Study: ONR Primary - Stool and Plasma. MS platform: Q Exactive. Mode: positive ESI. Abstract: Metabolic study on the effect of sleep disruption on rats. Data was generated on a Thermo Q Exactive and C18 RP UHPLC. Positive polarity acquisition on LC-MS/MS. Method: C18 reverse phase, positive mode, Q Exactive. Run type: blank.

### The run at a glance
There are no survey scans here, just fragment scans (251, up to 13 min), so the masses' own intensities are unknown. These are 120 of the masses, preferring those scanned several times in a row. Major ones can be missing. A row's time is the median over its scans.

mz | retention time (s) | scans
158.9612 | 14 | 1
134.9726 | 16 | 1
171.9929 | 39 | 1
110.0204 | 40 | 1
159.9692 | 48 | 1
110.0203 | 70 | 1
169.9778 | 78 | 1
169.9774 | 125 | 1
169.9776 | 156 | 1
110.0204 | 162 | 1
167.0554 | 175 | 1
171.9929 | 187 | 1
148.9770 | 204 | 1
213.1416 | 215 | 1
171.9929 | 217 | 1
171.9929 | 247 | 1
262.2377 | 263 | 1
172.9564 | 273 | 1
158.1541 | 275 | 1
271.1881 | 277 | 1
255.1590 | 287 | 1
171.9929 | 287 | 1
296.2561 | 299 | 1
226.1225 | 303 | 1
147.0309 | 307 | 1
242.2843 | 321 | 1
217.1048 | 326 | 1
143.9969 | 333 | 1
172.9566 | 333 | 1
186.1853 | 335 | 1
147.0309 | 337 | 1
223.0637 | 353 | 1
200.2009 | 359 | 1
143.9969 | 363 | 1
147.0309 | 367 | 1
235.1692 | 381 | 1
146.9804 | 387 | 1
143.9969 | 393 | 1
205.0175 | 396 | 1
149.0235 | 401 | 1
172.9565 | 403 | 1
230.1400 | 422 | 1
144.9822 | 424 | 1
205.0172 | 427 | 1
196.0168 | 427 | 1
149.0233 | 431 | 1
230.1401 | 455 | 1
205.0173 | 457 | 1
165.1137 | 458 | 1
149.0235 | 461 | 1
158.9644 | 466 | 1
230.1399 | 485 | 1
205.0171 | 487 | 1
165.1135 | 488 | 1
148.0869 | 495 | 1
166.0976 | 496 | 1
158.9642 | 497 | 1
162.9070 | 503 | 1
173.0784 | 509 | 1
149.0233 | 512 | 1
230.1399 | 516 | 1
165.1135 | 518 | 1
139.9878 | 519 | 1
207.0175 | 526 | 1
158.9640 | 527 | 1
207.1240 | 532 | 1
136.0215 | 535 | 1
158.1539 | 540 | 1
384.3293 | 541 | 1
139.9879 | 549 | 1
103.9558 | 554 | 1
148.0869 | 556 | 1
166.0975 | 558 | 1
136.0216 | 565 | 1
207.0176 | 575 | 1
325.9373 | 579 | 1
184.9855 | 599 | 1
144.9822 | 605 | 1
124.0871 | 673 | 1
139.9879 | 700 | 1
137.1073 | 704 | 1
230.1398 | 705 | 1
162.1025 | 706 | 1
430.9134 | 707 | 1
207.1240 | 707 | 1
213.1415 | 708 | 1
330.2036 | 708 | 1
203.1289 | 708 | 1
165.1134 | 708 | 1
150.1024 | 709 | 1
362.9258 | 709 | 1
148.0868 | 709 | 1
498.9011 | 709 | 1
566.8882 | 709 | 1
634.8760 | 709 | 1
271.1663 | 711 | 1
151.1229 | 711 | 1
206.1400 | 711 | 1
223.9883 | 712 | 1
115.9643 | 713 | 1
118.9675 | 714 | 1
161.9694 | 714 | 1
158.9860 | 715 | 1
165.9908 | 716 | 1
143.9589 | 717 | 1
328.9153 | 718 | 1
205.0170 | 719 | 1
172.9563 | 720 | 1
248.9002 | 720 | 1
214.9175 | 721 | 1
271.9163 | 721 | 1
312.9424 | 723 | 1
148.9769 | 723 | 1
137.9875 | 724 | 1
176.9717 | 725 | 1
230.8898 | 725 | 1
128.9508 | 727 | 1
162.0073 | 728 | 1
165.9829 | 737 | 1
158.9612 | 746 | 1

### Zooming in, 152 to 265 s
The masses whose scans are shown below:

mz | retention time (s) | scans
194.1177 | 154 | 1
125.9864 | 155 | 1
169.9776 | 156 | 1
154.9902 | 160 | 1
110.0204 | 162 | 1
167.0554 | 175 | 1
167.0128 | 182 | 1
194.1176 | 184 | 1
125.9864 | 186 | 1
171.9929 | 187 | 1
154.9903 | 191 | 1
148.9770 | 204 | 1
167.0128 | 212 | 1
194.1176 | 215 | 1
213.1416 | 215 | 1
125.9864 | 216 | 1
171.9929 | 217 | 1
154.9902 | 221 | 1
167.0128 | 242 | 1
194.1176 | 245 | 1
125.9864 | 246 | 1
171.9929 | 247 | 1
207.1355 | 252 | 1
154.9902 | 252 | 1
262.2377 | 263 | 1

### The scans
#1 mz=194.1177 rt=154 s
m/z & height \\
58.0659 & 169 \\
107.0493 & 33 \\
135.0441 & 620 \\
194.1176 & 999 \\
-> Tentatively (4-carboxyphenyl)methyl-trimethylazanium, C[N+](C)(C)Cc1ccc(C(=O)O)cc1 (C11H16NO2, [M]+). Estimated probability 0.58.
Candidates for C11H16NO2 [M]+, with the chance of each: (4-carboxyphenyl)methyl-trimethylazanium, C[N+](C)(C)Cc1ccc(C(=O)O)cc1: 58% | (3-carboxyphenyl)methyl-trimethylazanium, C[N+](C)(C)Cc1cccc(C(=O)O)c1: 6% | other: 36%
Annotated peaks: 58.0659 = C3H8N+ | 107.0493 = C7H7O+ loss of C4H9NO | 135.0441 = C8H7O2+ loss of C3H9N | 194.1176 = precursor

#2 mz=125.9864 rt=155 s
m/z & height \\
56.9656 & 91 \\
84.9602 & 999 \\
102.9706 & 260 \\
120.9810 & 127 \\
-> Probably not a sample metabolite as such: calcium adduct ion, CaC3H4NO2+. Estimated probability 0.65.

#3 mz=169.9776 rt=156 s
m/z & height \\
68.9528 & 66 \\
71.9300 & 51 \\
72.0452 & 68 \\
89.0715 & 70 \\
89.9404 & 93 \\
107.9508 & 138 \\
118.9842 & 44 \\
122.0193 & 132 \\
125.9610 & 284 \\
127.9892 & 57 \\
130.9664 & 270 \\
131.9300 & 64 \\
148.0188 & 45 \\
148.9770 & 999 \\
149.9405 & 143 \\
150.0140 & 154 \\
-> Likely inorganic or metal-containing ion. Estimated probability 0.80.

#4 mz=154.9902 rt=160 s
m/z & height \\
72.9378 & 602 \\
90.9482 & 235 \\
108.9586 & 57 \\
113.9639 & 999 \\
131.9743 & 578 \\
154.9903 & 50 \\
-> Likely inorganic or metal-containing ion. Estimated probability 0.80.

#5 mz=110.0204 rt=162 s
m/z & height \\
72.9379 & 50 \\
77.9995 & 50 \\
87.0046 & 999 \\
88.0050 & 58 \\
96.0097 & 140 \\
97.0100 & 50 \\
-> Likely inorganic or metal-containing ion. Estimated probability 0.92.

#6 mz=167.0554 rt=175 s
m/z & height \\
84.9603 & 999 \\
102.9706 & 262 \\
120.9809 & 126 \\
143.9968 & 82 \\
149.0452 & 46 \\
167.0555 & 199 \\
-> Ion C6H7N4O2+, likely [M+H]+ of C6H6N4O2; structure open. Some main peaks are unassigned, so the spectrum may be mixed.

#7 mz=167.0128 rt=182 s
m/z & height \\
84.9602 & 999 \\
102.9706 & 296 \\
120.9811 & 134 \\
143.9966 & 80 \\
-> Likely inorganic or metal-containing ion. Estimated probability 0.80.

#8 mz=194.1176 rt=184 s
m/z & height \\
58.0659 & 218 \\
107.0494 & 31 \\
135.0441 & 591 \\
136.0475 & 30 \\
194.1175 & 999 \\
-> Tentatively (4-carboxyphenyl)methyl-trimethylazanium, C[N+](C)(C)Cc1ccc(C(=O)O)cc1 (C11H16NO2, [M]+). Estimated probability 0.58.
Candidates for C11H16NO2 [M]+, with the chance of each: (4-carboxyphenyl)methyl-trimethylazanium, C[N+](C)(C)Cc1ccc(C(=O)O)cc1: 58% | (3-carboxyphenyl)methyl-trimethylazanium, C[N+](C)(C)Cc1cccc(C(=O)O)c1: 6% | other: 36%
Annotated peaks: 58.0659 = C3H8N+ | 107.0494 = C7H7O+ loss of C4H9NO | 135.0441 = C8H7O2+ loss of C3H9N | 194.1175 = precursor

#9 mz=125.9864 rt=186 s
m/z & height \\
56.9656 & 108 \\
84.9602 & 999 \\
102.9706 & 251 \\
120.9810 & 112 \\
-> Probably not a sample metabolite as such: calcium adduct ion, CaC3H4NO2+. Estimated probability 0.65.

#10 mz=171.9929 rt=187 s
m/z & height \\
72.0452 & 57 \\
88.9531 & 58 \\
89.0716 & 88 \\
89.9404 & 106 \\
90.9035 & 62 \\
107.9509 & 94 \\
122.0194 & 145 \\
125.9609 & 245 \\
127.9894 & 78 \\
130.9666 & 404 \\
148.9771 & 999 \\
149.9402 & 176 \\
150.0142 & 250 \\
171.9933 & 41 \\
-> Likely inorganic or metal-containing ion. Estimated probability 0.80.

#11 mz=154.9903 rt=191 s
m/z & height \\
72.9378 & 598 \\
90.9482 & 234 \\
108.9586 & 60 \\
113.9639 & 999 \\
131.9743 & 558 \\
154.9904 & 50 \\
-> Likely inorganic or metal-containing ion. Estimated probability 0.80.

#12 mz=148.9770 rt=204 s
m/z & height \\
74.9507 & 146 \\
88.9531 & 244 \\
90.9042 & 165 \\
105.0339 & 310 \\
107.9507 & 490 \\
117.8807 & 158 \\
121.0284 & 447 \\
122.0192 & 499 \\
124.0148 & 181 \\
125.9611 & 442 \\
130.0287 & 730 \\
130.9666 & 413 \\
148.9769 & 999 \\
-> Likely inorganic or metal-containing ion. This scan alone may not settle the call. Estimated probability 0.78.

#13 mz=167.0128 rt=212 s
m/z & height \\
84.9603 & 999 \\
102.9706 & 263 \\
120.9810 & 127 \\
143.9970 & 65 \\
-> Likely inorganic or metal-containing ion. Estimated probability 0.80.

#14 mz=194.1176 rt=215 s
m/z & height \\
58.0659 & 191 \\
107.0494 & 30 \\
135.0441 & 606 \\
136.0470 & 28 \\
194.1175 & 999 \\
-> Tentatively (4-carboxyphenyl)methyl-trimethylazanium, C[N+](C)(C)Cc1ccc(C(=O)O)cc1 (C11H16NO2, [M]+). Estimated probability 0.58.
Candidates for C11H16NO2 [M]+, with the chance of each: (4-carboxyphenyl)methyl-trimethylazanium, C[N+](C)(C)Cc1ccc(C(=O)O)cc1: 58% | (3-carboxyphenyl)methyl-trimethylazanium, C[N+](C)(C)Cc1cccc(C(=O)O)c1: 6% | other: 36%
Annotated peaks: 58.0659 = C3H8N+ | 107.0494 = C7H7O+ loss of C4H9NO | 135.0441 = C8H7O2+ loss of C3H9N | 194.1175 = precursor

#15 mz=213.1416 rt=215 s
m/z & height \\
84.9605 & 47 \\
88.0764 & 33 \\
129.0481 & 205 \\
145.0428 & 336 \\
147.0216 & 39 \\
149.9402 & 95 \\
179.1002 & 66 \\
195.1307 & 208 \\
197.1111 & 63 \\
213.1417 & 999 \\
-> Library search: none. Formula: undetermined. Precursor loses H2O to 195.1307.

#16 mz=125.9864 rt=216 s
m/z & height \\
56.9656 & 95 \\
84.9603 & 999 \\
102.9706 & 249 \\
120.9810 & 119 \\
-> Probably not a sample metabolite as such: calcium adduct ion, CaC3H4NO2+. Estimated probability 0.65.

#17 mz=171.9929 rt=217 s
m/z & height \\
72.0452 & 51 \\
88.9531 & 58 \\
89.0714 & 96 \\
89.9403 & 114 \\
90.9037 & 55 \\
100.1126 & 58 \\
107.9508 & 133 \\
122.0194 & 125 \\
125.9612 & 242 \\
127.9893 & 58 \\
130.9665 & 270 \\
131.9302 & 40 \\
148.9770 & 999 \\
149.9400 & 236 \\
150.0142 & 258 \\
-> Likely inorganic or metal-containing ion. Estimated probability 0.80.

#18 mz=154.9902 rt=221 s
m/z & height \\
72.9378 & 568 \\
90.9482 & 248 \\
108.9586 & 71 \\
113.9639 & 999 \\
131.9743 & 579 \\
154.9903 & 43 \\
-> Likely inorganic or metal-containing ion. Estimated probability 0.80.

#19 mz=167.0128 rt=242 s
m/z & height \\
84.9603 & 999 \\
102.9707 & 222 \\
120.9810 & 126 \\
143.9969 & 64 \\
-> Likely inorganic or metal-containing ion. Estimated probability 0.80.

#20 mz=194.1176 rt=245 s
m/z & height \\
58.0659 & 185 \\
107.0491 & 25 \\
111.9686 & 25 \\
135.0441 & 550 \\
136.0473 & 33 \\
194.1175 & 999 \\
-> Tentatively (4-carboxyphenyl)methyl-trimethylazanium, C[N+](C)(C)Cc1ccc(C(=O)O)cc1 (C11H16NO2, [M]+). Estimated probability 0.58.
Candidates for C11H16NO2 [M]+, with the chance of each: (4-carboxyphenyl)methyl-trimethylazanium, C[N+](C)(C)Cc1ccc(C(=O)O)cc1: 58% | (3-carboxyphenyl)methyl-trimethylazanium, C[N+](C)(C)Cc1cccc(C(=O)O)c1: 6% | other: 36%
Annotated peaks: 58.0659 = C3H8N+ | 107.0491 = C7H7O+ loss of C4H9NO | 135.0441 = C8H7O2+ loss of C3H9N | 194.1175 = precursor

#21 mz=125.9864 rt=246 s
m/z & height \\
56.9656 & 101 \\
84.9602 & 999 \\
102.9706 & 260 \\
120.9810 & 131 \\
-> Probably not a sample metabolite as such: calcium adduct ion, CaC3H4NO2+. Estimated probability 0.65.

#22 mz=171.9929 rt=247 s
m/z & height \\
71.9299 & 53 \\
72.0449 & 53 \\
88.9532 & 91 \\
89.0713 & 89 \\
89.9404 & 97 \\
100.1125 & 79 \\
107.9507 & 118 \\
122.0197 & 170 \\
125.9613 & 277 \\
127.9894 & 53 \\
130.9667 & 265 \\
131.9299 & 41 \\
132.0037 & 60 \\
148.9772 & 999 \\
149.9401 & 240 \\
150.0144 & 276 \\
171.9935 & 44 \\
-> Likely inorganic or metal-containing ion. Estimated probability 0.80.

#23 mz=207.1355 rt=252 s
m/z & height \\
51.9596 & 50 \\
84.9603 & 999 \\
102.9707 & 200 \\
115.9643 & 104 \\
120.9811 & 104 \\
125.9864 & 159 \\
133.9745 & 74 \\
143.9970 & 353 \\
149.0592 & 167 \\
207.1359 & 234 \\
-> The ion is C11H20NaO2+. Another ion of the same compound would help confirm this. Some main peaks are unassigned, so the spectrum may be mixed.

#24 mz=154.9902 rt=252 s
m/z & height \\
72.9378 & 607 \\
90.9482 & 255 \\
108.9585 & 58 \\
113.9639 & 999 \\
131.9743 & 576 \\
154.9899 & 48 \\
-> Likely inorganic or metal-containing ion. Estimated probability 0.80.

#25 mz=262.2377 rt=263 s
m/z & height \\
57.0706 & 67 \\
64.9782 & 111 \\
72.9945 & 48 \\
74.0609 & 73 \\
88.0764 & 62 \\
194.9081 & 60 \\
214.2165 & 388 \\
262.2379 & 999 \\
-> Tentatively N,N-bis(2-hydroxyethyl)decan-1-amine oxide, CCCCCCCCCC[N+]([O-])(CCO)CCO or a related isomer (C14H31NO3, [M+H]+). Estimated probability 0.59.
Annotated peaks: 57.0706 = C4H9+ | 74.0609 = C3H8NO+ | 88.0764 = C4H10NO+ | 214.2165 = C13H28NO+ loss of CH4O2 | 262.2379 = precursor

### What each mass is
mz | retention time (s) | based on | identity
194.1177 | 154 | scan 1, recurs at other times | tentatively (4-carboxyphenyl)methyl-trimethylazanium, C11H16NO2 [M]+, usually a lab contaminant (perhaps background, or a peak's tail)
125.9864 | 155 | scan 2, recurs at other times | probably a calcium adduct ion (perhaps background, or a peak's tail)
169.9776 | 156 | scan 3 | probably an inorganic or metal-containing ion
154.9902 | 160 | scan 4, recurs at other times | probably an inorganic or metal-containing ion (perhaps background, or a peak's tail)
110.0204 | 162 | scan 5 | probably an inorganic or metal-containing ion
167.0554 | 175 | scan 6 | probably C6H6N4O2 [M+H]+ (the spectrum may be mixed)
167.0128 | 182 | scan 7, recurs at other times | probably an inorganic or metal-containing ion (perhaps background, or a peak's tail)
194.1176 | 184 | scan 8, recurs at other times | tentatively (4-carboxyphenyl)methyl-trimethylazanium, C11H16NO2 [M]+, usually a lab contaminant (perhaps background, or a peak's tail)
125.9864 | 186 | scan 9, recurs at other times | probably a calcium adduct ion (perhaps background, or a peak's tail)
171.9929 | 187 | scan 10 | probably an inorganic or metal-containing ion
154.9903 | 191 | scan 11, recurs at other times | probably an inorganic or metal-containing ion (perhaps background, or a peak's tail)
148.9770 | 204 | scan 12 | probably an inorganic or metal-containing ion
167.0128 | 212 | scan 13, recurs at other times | probably an inorganic or metal-containing ion (perhaps background, or a peak's tail)
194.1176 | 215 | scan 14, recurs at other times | tentatively (4-carboxyphenyl)methyl-trimethylazanium, C11H16NO2 [M]+, usually a lab contaminant (perhaps background, or a peak's tail)
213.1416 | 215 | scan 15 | unknown
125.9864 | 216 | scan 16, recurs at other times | probably a calcium adduct ion (perhaps background, or a peak's tail)
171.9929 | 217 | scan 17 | probably an inorganic or metal-containing ion
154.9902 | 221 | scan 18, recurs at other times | probably an inorganic or metal-containing ion (perhaps background, or a peak's tail)
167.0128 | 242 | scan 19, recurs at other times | probably an inorganic or metal-containing ion (perhaps background, or a peak's tail)
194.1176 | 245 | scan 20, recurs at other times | tentatively (4-carboxyphenyl)methyl-trimethylazanium, C11H16NO2 [M]+, usually a lab contaminant (perhaps background, or a peak's tail)
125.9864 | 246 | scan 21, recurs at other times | probably a calcium adduct ion (perhaps background, or a peak's tail)
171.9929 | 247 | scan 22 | probably an inorganic or metal-containing ion
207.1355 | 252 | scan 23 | probably C11H20NaO2+ (the spectrum may be mixed)
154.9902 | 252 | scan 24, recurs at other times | probably an inorganic or metal-containing ion (perhaps background, or a peak's tail)
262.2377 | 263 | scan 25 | tentatively N,N-bis(2-hydroxyethyl)decan-1-amine oxide or an isomer, C14H31NO3 [M+H]+, usually a lab contaminant